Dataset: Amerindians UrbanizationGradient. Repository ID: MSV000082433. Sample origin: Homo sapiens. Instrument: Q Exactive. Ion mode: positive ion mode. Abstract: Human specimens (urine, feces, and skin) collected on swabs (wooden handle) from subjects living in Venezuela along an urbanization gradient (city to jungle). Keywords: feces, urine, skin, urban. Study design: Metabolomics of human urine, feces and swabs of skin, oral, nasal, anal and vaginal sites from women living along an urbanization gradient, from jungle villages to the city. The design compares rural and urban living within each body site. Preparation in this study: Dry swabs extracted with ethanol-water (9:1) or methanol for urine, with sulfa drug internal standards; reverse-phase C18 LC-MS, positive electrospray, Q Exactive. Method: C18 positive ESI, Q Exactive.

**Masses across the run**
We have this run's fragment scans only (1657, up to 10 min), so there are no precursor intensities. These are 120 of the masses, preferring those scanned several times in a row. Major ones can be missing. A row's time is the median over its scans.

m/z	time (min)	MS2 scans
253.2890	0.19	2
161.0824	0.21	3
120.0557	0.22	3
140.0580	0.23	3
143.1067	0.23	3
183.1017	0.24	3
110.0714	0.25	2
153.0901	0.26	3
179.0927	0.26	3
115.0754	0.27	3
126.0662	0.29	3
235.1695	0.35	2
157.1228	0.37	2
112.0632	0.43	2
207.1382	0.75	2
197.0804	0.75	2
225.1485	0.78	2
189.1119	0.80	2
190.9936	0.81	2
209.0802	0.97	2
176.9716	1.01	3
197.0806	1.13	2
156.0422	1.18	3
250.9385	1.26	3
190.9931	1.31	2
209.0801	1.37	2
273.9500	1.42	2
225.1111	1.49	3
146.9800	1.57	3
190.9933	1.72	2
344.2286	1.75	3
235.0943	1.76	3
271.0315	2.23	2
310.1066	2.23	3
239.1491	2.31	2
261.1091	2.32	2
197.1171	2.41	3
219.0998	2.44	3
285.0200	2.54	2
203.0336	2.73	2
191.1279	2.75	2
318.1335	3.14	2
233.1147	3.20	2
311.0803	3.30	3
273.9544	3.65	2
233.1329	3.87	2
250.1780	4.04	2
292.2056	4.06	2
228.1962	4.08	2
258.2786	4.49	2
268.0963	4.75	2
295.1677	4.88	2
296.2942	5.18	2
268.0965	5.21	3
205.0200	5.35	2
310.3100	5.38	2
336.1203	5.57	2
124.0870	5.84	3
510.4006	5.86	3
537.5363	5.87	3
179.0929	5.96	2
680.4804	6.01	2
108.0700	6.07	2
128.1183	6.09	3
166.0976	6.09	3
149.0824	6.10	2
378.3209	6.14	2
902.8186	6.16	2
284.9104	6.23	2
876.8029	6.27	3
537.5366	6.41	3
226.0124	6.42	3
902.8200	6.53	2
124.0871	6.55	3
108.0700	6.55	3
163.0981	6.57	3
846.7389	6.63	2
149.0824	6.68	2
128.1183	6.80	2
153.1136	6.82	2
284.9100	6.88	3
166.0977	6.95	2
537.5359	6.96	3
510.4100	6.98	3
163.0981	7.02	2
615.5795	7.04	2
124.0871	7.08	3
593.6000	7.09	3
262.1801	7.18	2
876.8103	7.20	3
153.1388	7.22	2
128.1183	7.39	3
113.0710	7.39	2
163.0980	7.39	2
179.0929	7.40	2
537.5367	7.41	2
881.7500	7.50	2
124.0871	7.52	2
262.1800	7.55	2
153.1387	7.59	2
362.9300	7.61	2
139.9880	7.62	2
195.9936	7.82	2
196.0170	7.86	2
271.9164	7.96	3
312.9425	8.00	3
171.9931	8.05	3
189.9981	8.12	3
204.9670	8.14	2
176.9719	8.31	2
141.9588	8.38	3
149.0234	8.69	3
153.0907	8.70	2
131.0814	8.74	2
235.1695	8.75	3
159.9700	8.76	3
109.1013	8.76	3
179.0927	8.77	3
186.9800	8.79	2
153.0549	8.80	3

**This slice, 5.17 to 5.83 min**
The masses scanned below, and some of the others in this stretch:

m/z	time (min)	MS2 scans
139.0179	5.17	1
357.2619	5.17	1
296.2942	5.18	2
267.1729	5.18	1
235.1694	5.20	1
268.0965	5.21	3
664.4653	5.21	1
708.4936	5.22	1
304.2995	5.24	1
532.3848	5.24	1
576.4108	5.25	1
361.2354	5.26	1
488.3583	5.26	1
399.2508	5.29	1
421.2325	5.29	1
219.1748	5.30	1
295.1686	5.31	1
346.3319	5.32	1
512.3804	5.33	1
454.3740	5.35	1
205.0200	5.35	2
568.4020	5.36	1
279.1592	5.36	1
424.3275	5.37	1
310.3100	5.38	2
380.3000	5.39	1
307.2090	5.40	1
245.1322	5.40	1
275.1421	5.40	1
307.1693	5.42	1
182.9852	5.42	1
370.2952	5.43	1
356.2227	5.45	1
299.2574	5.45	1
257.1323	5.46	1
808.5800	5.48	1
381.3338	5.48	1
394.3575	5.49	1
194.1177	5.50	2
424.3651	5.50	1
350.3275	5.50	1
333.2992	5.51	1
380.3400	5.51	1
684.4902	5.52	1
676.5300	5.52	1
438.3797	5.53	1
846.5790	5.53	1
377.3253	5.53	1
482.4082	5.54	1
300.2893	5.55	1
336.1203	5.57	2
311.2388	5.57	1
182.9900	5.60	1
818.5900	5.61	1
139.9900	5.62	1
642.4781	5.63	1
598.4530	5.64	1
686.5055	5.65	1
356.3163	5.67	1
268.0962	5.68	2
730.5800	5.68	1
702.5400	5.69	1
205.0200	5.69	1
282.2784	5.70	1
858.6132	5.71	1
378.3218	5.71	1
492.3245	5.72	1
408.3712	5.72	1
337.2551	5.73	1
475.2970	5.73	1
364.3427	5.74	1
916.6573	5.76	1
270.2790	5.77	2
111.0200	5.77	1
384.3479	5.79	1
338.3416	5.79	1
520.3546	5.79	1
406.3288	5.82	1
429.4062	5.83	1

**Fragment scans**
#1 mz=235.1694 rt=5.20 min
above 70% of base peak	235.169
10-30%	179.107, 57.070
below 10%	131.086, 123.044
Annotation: [M+H]+ of C15H22O2; a weak lead is 3,5-Ditert-butyl-4-hydroxybenzaldehyde, CC(C)(C)c1cc(C=O)cc(C(C)(C)C)c1O or something close to it. Confidence 0.59.
Peak assignments: 57.070 C4H9+ | 123.044 C7H7O2+ | 131.086 C10H11+ | 179.107 C11H15O2+ (C4H8 lost) | 235.169 C15H23O2+ (precursor)
Ranked candidates for C15H22O2 [M+H]+: 3,5-Ditert-butyl-4-hydroxybenzaldehyde, CC(C)(C)c1cc(C=O)cc(C(C)(C)C)c1O, p=0.44 | 3,5-Di-tert-butylsalicylaldehyde, CC(C)(C)c1cc(C=O)c(O)c(C(C)(C)C)c1, p=0.06 | none of these, p=0.50

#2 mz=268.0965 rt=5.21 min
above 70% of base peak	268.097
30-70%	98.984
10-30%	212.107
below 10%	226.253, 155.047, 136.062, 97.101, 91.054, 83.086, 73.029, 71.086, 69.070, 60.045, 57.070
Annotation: Best ion formula, uncertain: C16H14NO3+. The call may need more than this one scan.

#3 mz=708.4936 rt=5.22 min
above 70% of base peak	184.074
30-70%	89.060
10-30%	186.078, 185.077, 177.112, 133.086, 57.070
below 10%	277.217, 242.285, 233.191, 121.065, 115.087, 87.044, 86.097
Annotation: [M+H]+ of PC O-32:6, C40H70NO7P (rule-based lipid annotation). Sum composition; the individual chains are not resolved.
Peak assignments: 57.070 C4H9+ | 86.097 C5H12N+ | 87.044 C4H7O2+ | 121.065 C8H9O+ | 184.074 C5H15NO4P+ | 233.191 C16H25O+ | 242.285 C16H36N+ | 277.217 C18H29O2+

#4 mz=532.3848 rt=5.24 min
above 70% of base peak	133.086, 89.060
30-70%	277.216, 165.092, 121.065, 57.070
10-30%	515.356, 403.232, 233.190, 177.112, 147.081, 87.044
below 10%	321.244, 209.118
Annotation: [M+NH4]+ of C28H50O8, probably CC(C)(C)CC(C)(C)c1ccc(OCCOCCOCCOCCOCCOCCOCCO)cc1. Confidence 0.77. Class: Benzene and substituted derivatives.
Peak assignments: 57.070 C4H9+ (*C(C)(C)C) | 87.044 C4H7O2+ | 121.065 C8H9O+ | 147.081 C10H11O+ | 165.092 C10H13O2+ | 209.118 C12H17O3+ | 233.190 C16H25O+ (*CCOc1ccc(C(C)(C)CC(C)(C)C)cc1) | 277.216 C18H29O2+ (*CCOCCOc1ccc(C(C)(C)CC(C)(C)C)cc1) | 403.232 C20H35O8+ (*c1ccc(OCCOCCOCCOCCOCCOCCOCCO)cc1) | 515.356 C28H51O8+ (NH3 lost)
Ranked candidates for C28H50O8 [M+NH4]+: CC(C)(C)CC(C)(C)c1ccc(OCCOCCOCCOCCOCCOCCOCCO)cc1, p=0.77 | none of these, p=0.23

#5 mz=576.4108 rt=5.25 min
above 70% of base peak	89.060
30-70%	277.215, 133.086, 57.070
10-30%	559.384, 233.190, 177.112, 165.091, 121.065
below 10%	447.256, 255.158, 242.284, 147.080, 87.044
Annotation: [M+NH4]+ of C30H54O9; best candidate, uncertain: Anapoe-X-114, CC(C)(C)CC(C)(C)c1ccc(OCCOCCOCCOCCOCCOCCOCCOCCO)cc1. Confidence 0.53.
Peak assignments: 57.070 C4H9+ | 87.044 C4H7O2+ | 89.060 C4H9O2+ | 121.065 C8H9O+ | 133.086 C6H13O3+ | 147.080 C10H11O+ | 165.091 C10H13O2+ | 177.112 C8H17O4+ | 233.190 C16H25O+ | 242.284 C16H36N+ | 255.158 C14H23O4+ | 277.215 C18H29O2+ | 559.384 C30H55O9+ (NH3 lost)
Ranked candidates for C30H54O9 [M+NH4]+: Anapoe-X-114, CC(C)(C)CC(C)(C)c1ccc(OCCOCCOCCOCCOCCOCCOCCOCCO)cc1, p=0.53 | CCCCCCCCc1ccc(OCCOCCOCCOCCOCCOCCOCCOCCO)cc1, p=0.11 | none of these, p=0.36

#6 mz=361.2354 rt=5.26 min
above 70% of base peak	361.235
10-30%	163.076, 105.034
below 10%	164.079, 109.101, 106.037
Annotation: Best ion formula, uncertain: C20H34NaO4+. Confidence 0.73.
Peak assignments: 105.034 C7H5O+ | 109.101 C8H13+ | 163.076 C10H11O2+ | 361.235 C20H34NaO4+ (precursor)

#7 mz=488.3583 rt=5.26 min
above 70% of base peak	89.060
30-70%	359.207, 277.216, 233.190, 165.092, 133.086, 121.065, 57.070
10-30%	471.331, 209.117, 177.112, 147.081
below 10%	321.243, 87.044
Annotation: [M+NH4]+ of C26H46O7, probably CC(C)(C)CC(C)(C)c1ccc(OCCOCCOCCOCCOCCOCCO)cc1. Confidence 0.78. Class: Benzene and substituted derivatives.
Peak assignments: 57.070 C4H9+ (*C(C)(C)C) | 87.044 C4H7O2+ | 121.065 C8H9O+ | 147.081 C10H11O+ | 165.092 C10H13O2+ | 209.117 C12H17O3+ | 233.190 C16H25O+ (*CCOc1ccc(C(C)(C)CC(C)(C)C)cc1) | 359.207 C18H31O7+ (*c1ccc(OCCOCCOCCOCCOCCOCCO)cc1) | 471.331 C26H47O7+ (NH3 lost)
Ranked candidates for C26H46O7 [M+NH4]+: CC(C)(C)CC(C)(C)c1ccc(OCCOCCOCCOCCOCCOCCO)cc1, p=0.78 | none of these, p=0.22

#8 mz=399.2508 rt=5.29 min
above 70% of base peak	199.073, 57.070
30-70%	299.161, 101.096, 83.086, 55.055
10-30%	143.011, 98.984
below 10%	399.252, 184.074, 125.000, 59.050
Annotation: [M+H]+ of C18H39O7P: Tri(butoxyethyl)phosphate, CCCCOCCOP(=O)(OCCOCCCC)OCCOCCCC. Confidence 0.97. Class: Organic phosphoric acids and derivatives.
Peak assignments: 55.055 C4H7+ | 57.070 C4H9+ (*CCCC) | 59.050 C3H7O+ | 83.086 C6H11+ | 98.984 H4O4P+ | 101.096 C6H13O+ (*CCOCCCC) | 125.000 C2H6O4P+ | 143.011 C2H8O5P+ | 199.073 C6H16O5P+ | 299.161 C12H28O6P+ (*OP(=O)(OCCOCCCC)OCCOCCCC) | 399.252 C18H40O7P+ (precursor)
Ranked candidates for C18H39O7P [M+H]+: Tri(butoxyethyl)phosphate, CCCCOCCOP(=O)(OCCOCCCC)OCCOCCCC, p=0.97 | none of these, p=0.03

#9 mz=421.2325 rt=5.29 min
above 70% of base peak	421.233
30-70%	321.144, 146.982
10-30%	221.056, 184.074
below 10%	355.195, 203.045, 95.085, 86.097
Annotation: Elutes with scan 8, and the two masses fit one molecule, C18H39O7P, as [M+H]+ there and [M+Na]+ here. Going by this scan only: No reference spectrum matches. Ranked ion formulas (unconfirmed): C18H39NaO7P+, score 0.62. If right, neutral C18H39O7P, [M+Na]+. Assuming C18H39NaO7P+: assigned product ions: 321.144 C12H27NaO6P+, 221.056 C6H15NaO5P+, 203.045 C6H13NaO4P+, 146.982 C2H5NaO4P+, 95.085 C7H11+.

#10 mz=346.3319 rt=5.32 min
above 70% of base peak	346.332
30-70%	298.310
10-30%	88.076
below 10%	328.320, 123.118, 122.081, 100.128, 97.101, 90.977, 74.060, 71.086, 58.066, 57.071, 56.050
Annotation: [M+H]+ of C20H43NO3; a weak lead is N,N-bis(2-hydroxyethyl)hexadecan-1-amine oxide, CCCCCCCCCCCCCCCC[N+]([O-])(CCO)CCO or something close to it. Confidence 0.59. Class: Organonitrogen compounds.
Peak assignments: 56.050 C3H6N+ | 57.071 C4H9+ | 58.066 C3H8N+ | 71.086 C5H11+ | 74.060 C3H8NO+ | 88.076 C4H10NO+ | 97.101 C7H13+ | 122.081 C4H12NO3+ | 123.118 C9H15+ | 298.310 C19H40NO+ (CH4O2 lost) | 328.320 C20H42NO2+ (H2O lost) | 346.332 C20H44NO3+ (precursor)

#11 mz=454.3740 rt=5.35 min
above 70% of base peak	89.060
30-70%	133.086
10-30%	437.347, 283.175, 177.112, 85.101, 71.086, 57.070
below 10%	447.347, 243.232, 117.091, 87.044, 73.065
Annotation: [M+NH4]+ of C23H48O7; a weak lead is CCCCCCCCCCCOCCOCCOCCOCCOCCOCCO or something close to it. Confidence 0.67. Class: Organooxygen compounds.
Peak assignments: 57.070 C4H9+ | 71.086 C5H11+ | 73.065 C4H9O+ | 85.101 C6H13+ | 87.044 C4H7O2+ | 89.060 C4H9O2+ | 117.091 C6H13O2+ | 133.086 C6H13O3+ | 177.112 C8H17O4+ | 243.232 C15H31O2+ | 283.175 C12H27O7+ | 437.347 C23H49O7+ (NH3 lost)

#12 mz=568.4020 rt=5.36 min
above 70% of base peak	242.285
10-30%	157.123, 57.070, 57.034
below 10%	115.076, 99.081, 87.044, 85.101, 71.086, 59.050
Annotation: Best ion formula, uncertain: C32H56NO7+. What was isolated is the M+2 isotope of that ion. Confidence 0.52.

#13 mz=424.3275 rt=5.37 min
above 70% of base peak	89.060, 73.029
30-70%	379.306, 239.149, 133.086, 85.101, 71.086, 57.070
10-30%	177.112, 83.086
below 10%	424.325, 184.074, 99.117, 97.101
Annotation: Likely formula C21H42O7 ([M+NH4]+, ion C21H46NO7+). Confidence 0.82. Class: Carboxylic acids and derivatives.
Peak assignments: 57.070 C4H9+ | 71.086 C5H11+ | 73.029 C3H5O2+ | 83.086 C6H11+ | 85.101 C6H13+ | 89.060 C4H9O2+ | 97.101 C7H13+ | 99.117 C7H15+ | 133.086 C6H13O3+ | 177.112 C8H17O4+ | 239.149 C10H23O6+ | 379.306 C20H43O6+ (CH3NO lost) | 424.325 C21H46NO7+ (precursor)
Ranked candidates for C21H42O7 [M+NH4]+: CCCCCCCCCCOCCOCCOCCOCCOCCOC=O (in silico), p=0.17 | none of these, p=0.83

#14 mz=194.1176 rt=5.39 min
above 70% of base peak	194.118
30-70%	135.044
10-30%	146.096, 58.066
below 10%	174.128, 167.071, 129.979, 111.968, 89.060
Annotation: [M]+ of C11H16NO2; best candidate, uncertain: (4-carboxyphenyl)methyl-trimethylazanium, C[N+](C)(C)Cc1ccc(C(=O)O)cc1. Confidence 0.54.
Peak assignments: 58.066 C3H8N+ | 135.044 C8H7O2+ (C3H9N lost) | 146.096 C10H12N+ (CH4O2 lost) | 194.118 C11H16NO2+ (precursor)
Ranked candidates for C11H16NO2 [M]+: (4-carboxyphenyl)methyl-trimethylazanium, C[N+](C)(C)Cc1ccc(C(=O)O)cc1, p=0.54 | (3-carboxyphenyl)methyl-trimethylazanium, C[N+](C)(C)Cc1cccc(C(=O)O)c1, p=0.06 | none of these, p=0.40

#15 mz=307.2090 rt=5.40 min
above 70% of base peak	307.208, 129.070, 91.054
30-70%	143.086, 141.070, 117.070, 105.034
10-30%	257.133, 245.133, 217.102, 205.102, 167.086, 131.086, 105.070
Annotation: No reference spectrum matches. Ranked ion formulas (unconfirmed): C19H31OS+, score 0.27. Fragments with one fitting formula: 131.086 C10H11+, 117.070 C9H9+, 105.070 C8H9+, 91.054 C7H7+.

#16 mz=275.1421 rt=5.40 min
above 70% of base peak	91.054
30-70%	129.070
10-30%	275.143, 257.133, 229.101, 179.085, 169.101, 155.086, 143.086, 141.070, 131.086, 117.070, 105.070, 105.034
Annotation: Likely formula C20H18O ([M+H]+, ion C20H19O+). Confidence 0.75.
Peak assignments: 91.054 C7H7+ | 105.034 C7H5O+ | 105.070 C8H9+ | 117.070 C9H9+ | 129.070 C10H9+ | 131.086 C10H11+ | 141.070 C11H9+ | 143.086 C11H11+ | 155.086 C12H11+ | 169.101 C13H13+ | 179.085 C14H11+ (C6H8O lost) | 229.101 C18H13+ (C2H6O lost) | 257.133 C20H17+ (H2O lost) | 275.143 C20H19O+ (precursor)

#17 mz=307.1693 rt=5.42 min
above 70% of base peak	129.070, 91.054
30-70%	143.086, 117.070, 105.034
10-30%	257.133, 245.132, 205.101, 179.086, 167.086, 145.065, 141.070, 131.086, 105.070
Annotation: Likely formula C21H22O2 ([M+H]+, ion C21H23O2+). Confidence 0.75.
Peak assignments: 91.054 C7H7+ | 105.034 C7H5O+ | 105.070 C8H9+ | 117.070 C9H9+ | 129.070 C10H9+ | 131.086 C10H11+ | 141.070 C11H9+ | 143.086 C11H11+ | 145.065 C10H9O+ | 167.086 C13H11+ | 179.086 C14H11+ | 205.101 C16H13+ | 245.132 C19H17+ (C2H6O2 lost) | 257.133 C20H17+

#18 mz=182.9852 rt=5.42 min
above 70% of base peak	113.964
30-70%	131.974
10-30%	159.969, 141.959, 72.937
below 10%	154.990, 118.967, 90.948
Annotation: Reads as inorganic or metal-containing ion. Confidence 0.80.

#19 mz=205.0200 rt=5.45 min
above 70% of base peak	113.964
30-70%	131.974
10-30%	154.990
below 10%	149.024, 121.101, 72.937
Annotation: Reads as inorganic or metal-containing ion. Confidence 0.80.

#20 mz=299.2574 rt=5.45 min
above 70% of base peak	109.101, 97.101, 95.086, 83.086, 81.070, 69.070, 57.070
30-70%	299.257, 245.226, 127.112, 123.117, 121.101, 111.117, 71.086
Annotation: Likely formula C18H34O3 ([M+H]+, ion C18H35O3+). Confidence 0.82. Class: Fatty Acyls.
Peak assignments: 57.070 C4H9+ | 69.070 C5H9+ | 71.086 C5H11+ | 81.070 C6H9+ | 83.086 C6H11+ | 95.086 C7H11+ | 97.101 C7H13+ | 109.101 C8H13+ | 111.117 C8H15+ | 121.101 C9H13+ | 123.117 C9H15+ | 127.112 C8H15O+ | 245.226 C18H29+ (3 H2O lost) | 299.257 C18H35O3+ (precursor)
Ranked candidates for C18H34O3 [M+H]+: 9-Oxooctadecanoic acid, CCCCCCCCCC(=O)CCCCCCCC(=O)O, p=0.46 | 10-Oxooctadecanoic acid, CCCCCCCCC(=O)CCCCCCCCC(=O)O, p=0.05 | FA 18:1+1O, CCCCCCCCC1OC1CCCCCCCC(=O)O, p=0.04 | none of these, p=0.45

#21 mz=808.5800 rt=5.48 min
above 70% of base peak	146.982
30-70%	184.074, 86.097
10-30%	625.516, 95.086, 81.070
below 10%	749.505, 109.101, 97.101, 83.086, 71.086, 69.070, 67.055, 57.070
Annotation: Likely formula C44H84NO8P ([M+Na]+, ion C44H84NNaO8P+). Confidence 0.74. Class: Glycerophospholipids.
Peak assignments: 57.070 C4H9+ | 67.055 C5H7+ | 69.070 C5H9+ | 71.086 C5H11+ | 81.070 C6H9+ | 83.086 C6H11+ | 86.097 C5H12N+ | 95.086 C7H11+ | 97.101 C7H13+ | 109.101 C8H13+ | 146.982 C2H5NaO4P+

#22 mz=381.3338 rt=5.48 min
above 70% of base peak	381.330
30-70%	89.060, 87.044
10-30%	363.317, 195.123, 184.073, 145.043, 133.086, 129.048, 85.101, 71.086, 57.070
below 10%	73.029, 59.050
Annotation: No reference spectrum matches. Formula: undetermined. Fragments with one fitting formula: 89.060 C4H9O2+, 87.044 C4H7O2+, 85.101 C6H13+, 73.029 C3H5O2+, 71.086 C5H11+, 59.050 C3H7O+, 57.070 C4H9+.

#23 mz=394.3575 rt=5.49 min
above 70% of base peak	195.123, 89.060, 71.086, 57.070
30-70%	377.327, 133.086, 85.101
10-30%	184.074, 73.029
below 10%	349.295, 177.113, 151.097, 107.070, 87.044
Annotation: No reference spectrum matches. Formula: undetermined. Fragments with one fitting formula: 107.070 C4H11O3+, 89.060 C4H9O2+, 87.044 C4H7O2+, 85.101 C6H13+, 73.029 C3H5O2+, 71.086 C5H11+, 57.070 C4H9+.

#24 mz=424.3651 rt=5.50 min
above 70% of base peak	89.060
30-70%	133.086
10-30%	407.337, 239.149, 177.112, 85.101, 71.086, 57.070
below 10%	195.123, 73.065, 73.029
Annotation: [M+NH4]+ of C22H46O6; a weak lead is Laureth-5, CCCCCCCCCCCCOCCOCCOCCOCCOCCO or something close to it. Confidence 0.69. Class: Organooxygen compounds.
Peak assignments: 57.070 C4H9+ | 71.086 C5H11+ | 73.029 C3H5O2+ | 73.065 C4H9O+ | 85.101 C6H13+ | 195.123 C8H19O5+ | 239.149 C10H23O6+ | 407.337 C22H47O6+ (NH3 lost)

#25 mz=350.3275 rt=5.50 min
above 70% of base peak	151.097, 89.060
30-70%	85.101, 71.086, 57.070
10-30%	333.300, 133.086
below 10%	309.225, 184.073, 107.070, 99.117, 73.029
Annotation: [M+NH4]+ of C19H40O4; a weak lead is 2-[2-(2-tridecoxyethoxy)ethoxy]ethanol, CCCCCCCCCCCCCOCCOCCOCCO or something close to it. Confidence 0.58. Class: Organooxygen compounds.
Peak assignments: 57.070 C4H9+ | 71.086 C5H11+ | 73.029 C3H5O2+ | 85.101 C6H13+ | 99.117 C7H15+ | 107.070 C4H11O3+ | 151.097 C6H15O4+ | 333.300 C19H41O4+ (NH3 lost)

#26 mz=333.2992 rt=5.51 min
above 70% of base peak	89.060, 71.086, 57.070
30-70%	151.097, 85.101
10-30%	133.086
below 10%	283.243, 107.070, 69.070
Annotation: Comes out with scan 25, and together they fit one molecule, C19H40O4, as [M+NH4]+ there and [M+H]+ here. [M+H]+ of C19H40O4; a weak lead is 2-[2-(2-tridecoxyethoxy)ethoxy]ethanol, CCCCCCCCCCCCCOCCOCCOCCO or something close to it. Confidence 0.64. Class: Organooxygen compounds.
Peak assignments: 57.070 C4H9+ | 69.070 C5H9+ | 71.086 C5H11+ | 85.101 C6H13+ | 107.070 C4H11O3+ | 151.097 C6H15O4+

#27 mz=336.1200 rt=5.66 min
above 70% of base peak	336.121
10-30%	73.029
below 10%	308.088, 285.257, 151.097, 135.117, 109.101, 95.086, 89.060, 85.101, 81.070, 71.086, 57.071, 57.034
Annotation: Likely formula C18H19NO4 ([M+Na]+, ion C18H19NNaO4+). Confidence 0.76.
Peak assignments: 57.034 C3H5O+ | 57.071 C4H9+ | 71.086 C5H11+ | 73.029 C3H5O2+ | 81.070 C6H9+ | 85.101 C6H13+ | 95.086 C7H11+ | 109.101 C8H13+ | 135.117 C10H15+ | 308.088 C16H15NNaO4+ (C2H4 lost) | 336.121 C18H19NNaO4+ (precursor)
Ranked candidates for C18H19NO4 [M+Na]+: Coumarin 314, CCOC(=O)c1cc2cc3c4c(c2oc1=O)CCCN4CCC3, p=0.18 | none of these, p=0.82

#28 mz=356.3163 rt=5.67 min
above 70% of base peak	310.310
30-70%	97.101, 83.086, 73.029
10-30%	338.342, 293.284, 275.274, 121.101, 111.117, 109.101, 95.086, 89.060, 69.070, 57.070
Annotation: Likely formula C21H41NO3 ([M+H]+, ion C21H42NO3+). Confidence 0.89.
Peak assignments: 57.070 C4H9+ | 69.070 C5H9+ | 73.029 C3H5O2+ | 83.086 C6H11+ | 95.086 C7H11+ | 97.101 C7H13+ | 109.101 C8H13+ | 111.117 C8H15+ | 121.101 C9H13+ | 275.274 C20H35+ | 293.284 C20H37O+ (CH5NO2 lost) | 310.310 C20H40NO+ (CH2O2 lost)

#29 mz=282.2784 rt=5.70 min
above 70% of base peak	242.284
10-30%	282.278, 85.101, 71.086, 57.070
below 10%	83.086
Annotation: Best ion formula, uncertain: C18H36NO+. Confidence 0.61.
Peak assignments: 57.070 C4H9+ | 71.086 C5H11+ | 83.086 C6H11+ | 85.101 C6H13+ | 282.278 C18H36NO+ (precursor)
Ranked candidates for C18H37NO2 [M+H-H2O]+: N-[(2S,3R)-3-hydroxyhexadecan-2-yl]acetamide, CCCCCCCCCCCCCC(O)C(C)NC(C)=O, p=0.08 | N-(16-hydroxyhexadecyl)acetamide, CC(=O)NCCCCCCCCCCCCCCCCO, p=0.05 | N-(1-hydroxyhexadecan-2-yl)acetamide, CCCCCCCCCCCCCCC(CO)NC(C)=O, p=0.03 | none of these, p=0.84

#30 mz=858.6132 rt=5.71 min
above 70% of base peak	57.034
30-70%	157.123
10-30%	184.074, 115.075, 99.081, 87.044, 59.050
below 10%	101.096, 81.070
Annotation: Best ion formula, uncertain: C43H88NO15+. Confidence 0.51.
Peak assignments: 57.034 C3H5O+ | 59.050 C3H7O+ | 81.070 C6H9+ | 87.044 C4H7O2+ | 99.081 C6H11O+ | 101.096 C6H13O+ | 115.075 C6H11O2+ | 157.123 C9H17O2+

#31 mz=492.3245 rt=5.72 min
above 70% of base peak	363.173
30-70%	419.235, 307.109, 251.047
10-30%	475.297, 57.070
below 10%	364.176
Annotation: [M+NH4]+ of C28H43O4P; best candidate, uncertain: bis(2,4-ditert-butylphenyl) hydrogen phosphate, CC(C)(C)c1ccc(OP(=O)(O)Oc2ccc(C(C)(C)C)cc2C(C)(C)C)c(C(C)(C)C)c1. Confidence 0.64. Class: Organic phosphoric acids and derivatives.
Peak assignments: 57.070 C4H9+ | 251.047 C12H12O4P+ | 307.109 C16H20O4P+ | 363.173 C20H28O4P+ | 419.235 C24H36O4P+ (C4H11N lost) | 475.297 C28H44O4P+ (NH3 lost)
Ranked candidates for C28H43O4P [M+NH4]+: bis(2,4-ditert-butylphenyl) hydrogen phosphate, CC(C)(C)c1ccc(OP(=O)(O)Oc2ccc(C(C)(C)C)cc2C(C)(C)C)c(C(C)(C)C)c1, p=0.64 | bis(2,6-ditert-butylphenyl) hydrogen phosphate, CC(C)(C)c1cccc(C(C)(C)C)c1OP(=O)(O)Oc1c(C(C)(C)C)cccc1C(C)(C)C, p=0.04 | bis(3,5-ditert-butylphenyl) hydrogen phosphate, CC(C)(C)c1cc(OP(=O)(O)Oc2cc(C(C)(C)C)cc(C(C)(C)C)c2)cc(C(C)(C)C)c1, p=0.03 | none of these, p=0.29

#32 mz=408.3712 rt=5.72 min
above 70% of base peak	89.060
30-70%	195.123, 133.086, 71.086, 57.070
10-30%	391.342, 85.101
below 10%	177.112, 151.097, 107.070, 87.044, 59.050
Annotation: [M+NH4]+ of C22H46O5; a weak lead is 2-[2-[2-(2-tetradecoxyethoxy)ethoxy]ethoxy]ethanol, CCCCCCCCCCCCCCOCCOCCOCCOCCO or something close to it. Confidence 0.69. Class: Organooxygen compounds.
Peak assignments: 57.070 C4H9+ | 59.050 C3H7O+ | 71.086 C5H11+ | 85.101 C6H13+ | 87.044 C4H7O2+ | 107.070 C4H11O3+ | 151.097 C6H15O4+ | 195.123 C8H19O5+ | 391.342 C22H47O5+ (NH3 lost)

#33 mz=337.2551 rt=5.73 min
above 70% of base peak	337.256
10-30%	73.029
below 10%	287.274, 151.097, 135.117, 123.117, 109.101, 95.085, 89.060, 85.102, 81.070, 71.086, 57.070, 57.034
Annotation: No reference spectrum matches. Formula: undetermined. Fragments with one fitting formula: 135.117 C10H15+, 123.117 C9H15+, 109.101 C8H13+, 95.085 C7H11+, 89.060 C4H9O2+, 85.102 C6H13+, 81.070 C6H9+, 73.029 C3H5O2+, 71.086 C5H11+, 57.070 C4H9+, 57.034 C3H5O+.

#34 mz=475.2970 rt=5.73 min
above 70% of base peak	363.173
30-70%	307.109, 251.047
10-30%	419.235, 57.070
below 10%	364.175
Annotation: Comes out with scan 31, and together they fit one molecule, C28H43O4P, as [M+NH4]+ there and [M+H]+ here. [M+H]+ of C28H43O4P; best candidate, uncertain: bis(2,4-ditert-butylphenyl) hydrogen phosphate, CC(C)(C)c1ccc(OP(=O)(O)Oc2ccc(C(C)(C)C)cc2C(C)(C)C)c(C(C)(C)C)c1. Confidence 0.59. Class: Organic phosphoric acids and derivatives.
Peak assignments: 57.070 C4H9+ | 251.047 C12H12O4P+ | 307.109 C16H20O4P+ | 363.173 C20H28O4P+ | 419.235 C24H36O4P+ (C4H8 lost)
Ranked candidates for C28H43O4P [M+H]+: bis(2,4-ditert-butylphenyl) hydrogen phosphate, CC(C)(C)c1ccc(OP(=O)(O)Oc2ccc(C(C)(C)C)cc2C(C)(C)C)c(C(C)(C)C)c1, p=0.59 | none of these, p=0.41

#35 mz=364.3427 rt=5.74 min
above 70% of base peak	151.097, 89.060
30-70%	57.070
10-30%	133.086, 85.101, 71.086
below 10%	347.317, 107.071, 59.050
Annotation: [M+NH4]+ of C20H42O4; a weak lead is 2-[2-(2-tetradecoxyethoxy)ethoxy]ethanol, CCCCCCCCCCCCCCOCCOCCOCCO or something close to it. Confidence 0.63.
Peak assignments: 57.070 C4H9+ | 59.050 C3H7O+ | 71.086 C5H11+ | 85.101 C6H13+ | 107.071 C4H11O3+ | 151.097 C6H15O4+ | 347.317 C20H43O4+ (NH3 lost)

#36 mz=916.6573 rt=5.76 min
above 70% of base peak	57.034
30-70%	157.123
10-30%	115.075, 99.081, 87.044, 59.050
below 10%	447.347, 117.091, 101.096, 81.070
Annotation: [M+NH4]+ of C46H90O16; a weak lead is CCCCCCCCC=CCCCCCCCC(=O)OCCOCCOCCOCCOCCOCCOCCOCCOCCOCCOCCOCCOCCOCCO or something close to it. This scan alone may not settle the call. Confidence 0.68.
Peak assignments: 57.034 C3H5O+ | 59.050 C3H7O+ | 81.070 C6H9+ | 87.044 C4H7O2+ | 99.081 C6H11O+ | 101.096 C6H13O+ | 115.075 C6H11O2+ | 117.091 C6H13O2+ | 157.123 C9H17O2+ | 447.347 C28H47O4+

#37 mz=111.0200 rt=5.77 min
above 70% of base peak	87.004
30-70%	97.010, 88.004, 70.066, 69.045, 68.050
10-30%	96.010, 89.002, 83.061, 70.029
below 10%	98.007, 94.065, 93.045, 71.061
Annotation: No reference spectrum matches. Formula: undetermined.

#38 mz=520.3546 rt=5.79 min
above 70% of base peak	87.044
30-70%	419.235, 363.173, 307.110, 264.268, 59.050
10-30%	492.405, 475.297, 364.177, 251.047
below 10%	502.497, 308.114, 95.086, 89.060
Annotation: Best ion formula, uncertain: C30H51NO4P+. Confidence 0.58.
Peak assignments: 59.050 C3H7O+ | 95.086 C7H11+ | 251.047 C12H12O4P+ | 264.268 C18H34N+ | 307.110 C16H20O4P+ | 363.173 C20H28O4P+ | 419.235 C24H36O4P+ | 475.297 C28H44O4P+ (C2H7N lost)

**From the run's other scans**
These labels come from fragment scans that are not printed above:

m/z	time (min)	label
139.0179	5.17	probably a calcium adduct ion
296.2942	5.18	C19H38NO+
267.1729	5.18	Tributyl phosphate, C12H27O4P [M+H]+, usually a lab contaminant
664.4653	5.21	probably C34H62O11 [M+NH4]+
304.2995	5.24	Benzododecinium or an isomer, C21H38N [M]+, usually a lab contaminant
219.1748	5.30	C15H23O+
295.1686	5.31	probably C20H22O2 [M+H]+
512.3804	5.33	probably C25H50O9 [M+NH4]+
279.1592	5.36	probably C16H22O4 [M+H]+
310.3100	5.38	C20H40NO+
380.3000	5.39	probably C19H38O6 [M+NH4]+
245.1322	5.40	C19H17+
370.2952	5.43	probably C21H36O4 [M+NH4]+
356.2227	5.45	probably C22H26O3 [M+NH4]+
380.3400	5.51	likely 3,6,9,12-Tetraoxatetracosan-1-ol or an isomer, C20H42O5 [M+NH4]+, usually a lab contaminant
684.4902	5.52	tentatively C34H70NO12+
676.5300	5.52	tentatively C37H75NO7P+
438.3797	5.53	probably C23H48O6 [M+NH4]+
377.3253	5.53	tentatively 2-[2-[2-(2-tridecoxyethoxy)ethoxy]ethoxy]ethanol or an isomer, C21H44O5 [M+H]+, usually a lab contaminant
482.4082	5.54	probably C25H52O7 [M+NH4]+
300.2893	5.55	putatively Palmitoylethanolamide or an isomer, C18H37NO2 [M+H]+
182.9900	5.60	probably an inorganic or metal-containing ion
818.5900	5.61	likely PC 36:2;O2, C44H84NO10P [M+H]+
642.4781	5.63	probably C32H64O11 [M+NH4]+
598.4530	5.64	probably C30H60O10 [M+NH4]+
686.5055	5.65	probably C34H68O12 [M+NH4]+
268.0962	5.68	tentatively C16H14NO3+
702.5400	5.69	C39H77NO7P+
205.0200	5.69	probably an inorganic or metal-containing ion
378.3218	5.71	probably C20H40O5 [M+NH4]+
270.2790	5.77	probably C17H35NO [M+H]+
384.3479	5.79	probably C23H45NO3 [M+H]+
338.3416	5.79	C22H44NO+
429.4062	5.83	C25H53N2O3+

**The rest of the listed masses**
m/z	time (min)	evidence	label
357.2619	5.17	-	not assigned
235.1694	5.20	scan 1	tentatively 3,5-Ditert-butyl-4-hydroxybenzaldehyde or an isomer, C15H22O2 [M+H]+, usually a lab contaminant
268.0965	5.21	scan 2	tentatively C16H14NO3+
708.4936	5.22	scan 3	PC O-32:6, C40H70NO7P [M+H]+
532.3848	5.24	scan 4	likely CC(C)(C)CC(C)(C)c1ccc(OCCOCCOCCOCCOCCOCCOCCO)cc1, C28H50O8 [M+NH4]+, usually a lab contaminant
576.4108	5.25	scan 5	tentatively Anapoe-X-114, C30H54O9 [M+NH4]+, usually a lab contaminant
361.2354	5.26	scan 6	tentatively C20H34NaO4+
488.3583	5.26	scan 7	likely CC(C)(C)CC(C)(C)c1ccc(OCCOCCOCCOCCOCCOCCO)cc1, C26H46O7 [M+NH4]+, usually a lab contaminant
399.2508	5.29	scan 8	Tri(butoxyethyl)phosphate, C18H39O7P [M+H]+, usually a lab contaminant
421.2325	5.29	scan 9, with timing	probably [M+Na]+ of the molecule that gives 399.2508 (Tri(butoxyethyl)phosphate), usually a lab contaminant
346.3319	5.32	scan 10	tentatively N,N-bis(2-hydroxyethyl)hexadecan-1-amine oxide or an isomer, C20H43NO3 [M+H]+, usually a lab contaminant
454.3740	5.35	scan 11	tentatively CCCCCCCCCCCOCCOCCOCCOCCOCCOCCO or an isomer, C23H48O7 [M+NH4]+, usually a lab contaminant
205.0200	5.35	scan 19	probably an inorganic or metal-containing ion
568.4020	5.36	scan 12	perhaps an isotope peak of C32H56NO7+
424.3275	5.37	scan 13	probably C21H42O7 [M+NH4]+
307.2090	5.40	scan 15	not assigned
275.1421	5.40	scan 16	probably C20H18O [M+H]+
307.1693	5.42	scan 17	probably C21H22O2 [M+H]+
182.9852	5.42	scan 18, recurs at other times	probably an inorganic or metal-containing ion (perhaps background, or a peak's tail)
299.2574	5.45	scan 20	probably C18H34O3 [M+H]+
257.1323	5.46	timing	probably [M+H-H2O]+ of the molecule that gives 275.1421 (C20H18O)
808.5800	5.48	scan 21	probably C44H84NO8P [M+Na]+
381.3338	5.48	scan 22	not assigned
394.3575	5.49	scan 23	not assigned
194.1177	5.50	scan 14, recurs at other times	tentatively (4-carboxyphenyl)methyl-trimethylazanium, C11H16NO2 [M]+, usually a lab contaminant (perhaps background, or a peak's tail)
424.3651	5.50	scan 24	tentatively Laureth-5 or an isomer, C22H46O6 [M+NH4]+, usually a lab contaminant
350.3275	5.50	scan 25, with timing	probably [M+NH4]+ of the molecule that gives 333.2992 (tentatively 2-[2-(2-tridecoxyethoxy)ethoxy]ethanol or an isomer), usually a lab contaminant
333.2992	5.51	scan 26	tentatively 2-[2-(2-tridecoxyethoxy)ethoxy]ethanol or an isomer, C19H40O4 [M+H]+, usually a lab contaminant
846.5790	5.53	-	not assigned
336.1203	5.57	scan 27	probably C18H19NO4 [M+Na]+
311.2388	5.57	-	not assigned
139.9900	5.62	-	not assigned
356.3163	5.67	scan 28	probably C21H41NO3 [M+H]+
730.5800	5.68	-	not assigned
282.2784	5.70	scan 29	tentatively C18H36NO+
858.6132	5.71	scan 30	tentatively C43H88NO15+
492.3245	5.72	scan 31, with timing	probably [M+NH4]+ of the molecule that gives 475.2970 (C28H43O4P), usually a lab contaminant
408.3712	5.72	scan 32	tentatively 2-[2-[2-(2-tetradecoxyethoxy)ethoxy]ethoxy]ethanol or an isomer, C22H46O5 [M+NH4]+, usually a lab contaminant
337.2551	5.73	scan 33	not assigned
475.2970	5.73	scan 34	tentatively bis(2,4-ditert-butylphenyl) hydrogen phosphate, C28H43O4P [M+H]+, usually a lab contaminant
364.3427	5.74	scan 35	tentatively 2-[2-(2-tetradecoxyethoxy)ethoxy]ethanol or an isomer, C20H42O4 [M+NH4]+, usually a lab contaminant
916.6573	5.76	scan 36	tentatively CCCCCCCCC=CCCCCCCCC(=O)OCCOCCOCCOCCOCCOCCOCCOCCOCCOCCOCCOCCOCCOCCO or an isomer, C46H90O16 [M+NH4]+, usually a lab contaminant
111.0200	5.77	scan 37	not assigned
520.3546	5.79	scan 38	tentatively C30H51NO4P+
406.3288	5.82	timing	probably [M+Na]+ of the molecule that gives 384.3479 (C23H45NO3)

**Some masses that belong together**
- At 5.29 min, 2 masses probably come from one molecule, Tri(butoxyethyl)phosphate (C18H39O7P), usually a lab contaminant: 399.2508 [M+H]+ and 421.2325 [M+Na]+.
- At 5.40 min, 2 masses probably come from one molecule, C20H18O: 275.1421 [M+H]+ and 257.1323 [M+H-H2O]+.
- At 5.51 min, 2 masses probably come from one molecule, tentatively 2-[2-(2-tridecoxyethoxy)ethoxy]ethanol or an isomer (C19H40O4), usually a lab contaminant: 333.2992 [M+H]+ and 350.3275 [M+NH4]+.
- At 5.73 min, 2 masses probably come from one molecule, tentatively bis(2,4-ditert-butylphenyl) hydrogen phosphate (C28H43O4P), usually a lab contaminant: 475.2970 [M+H]+ and 492.3245 [M+NH4]+.
- At 5.79 min, 2 masses probably come from one molecule, C23H45NO3: 384.3479 [M+H]+ and 406.3288 [M+Na]+.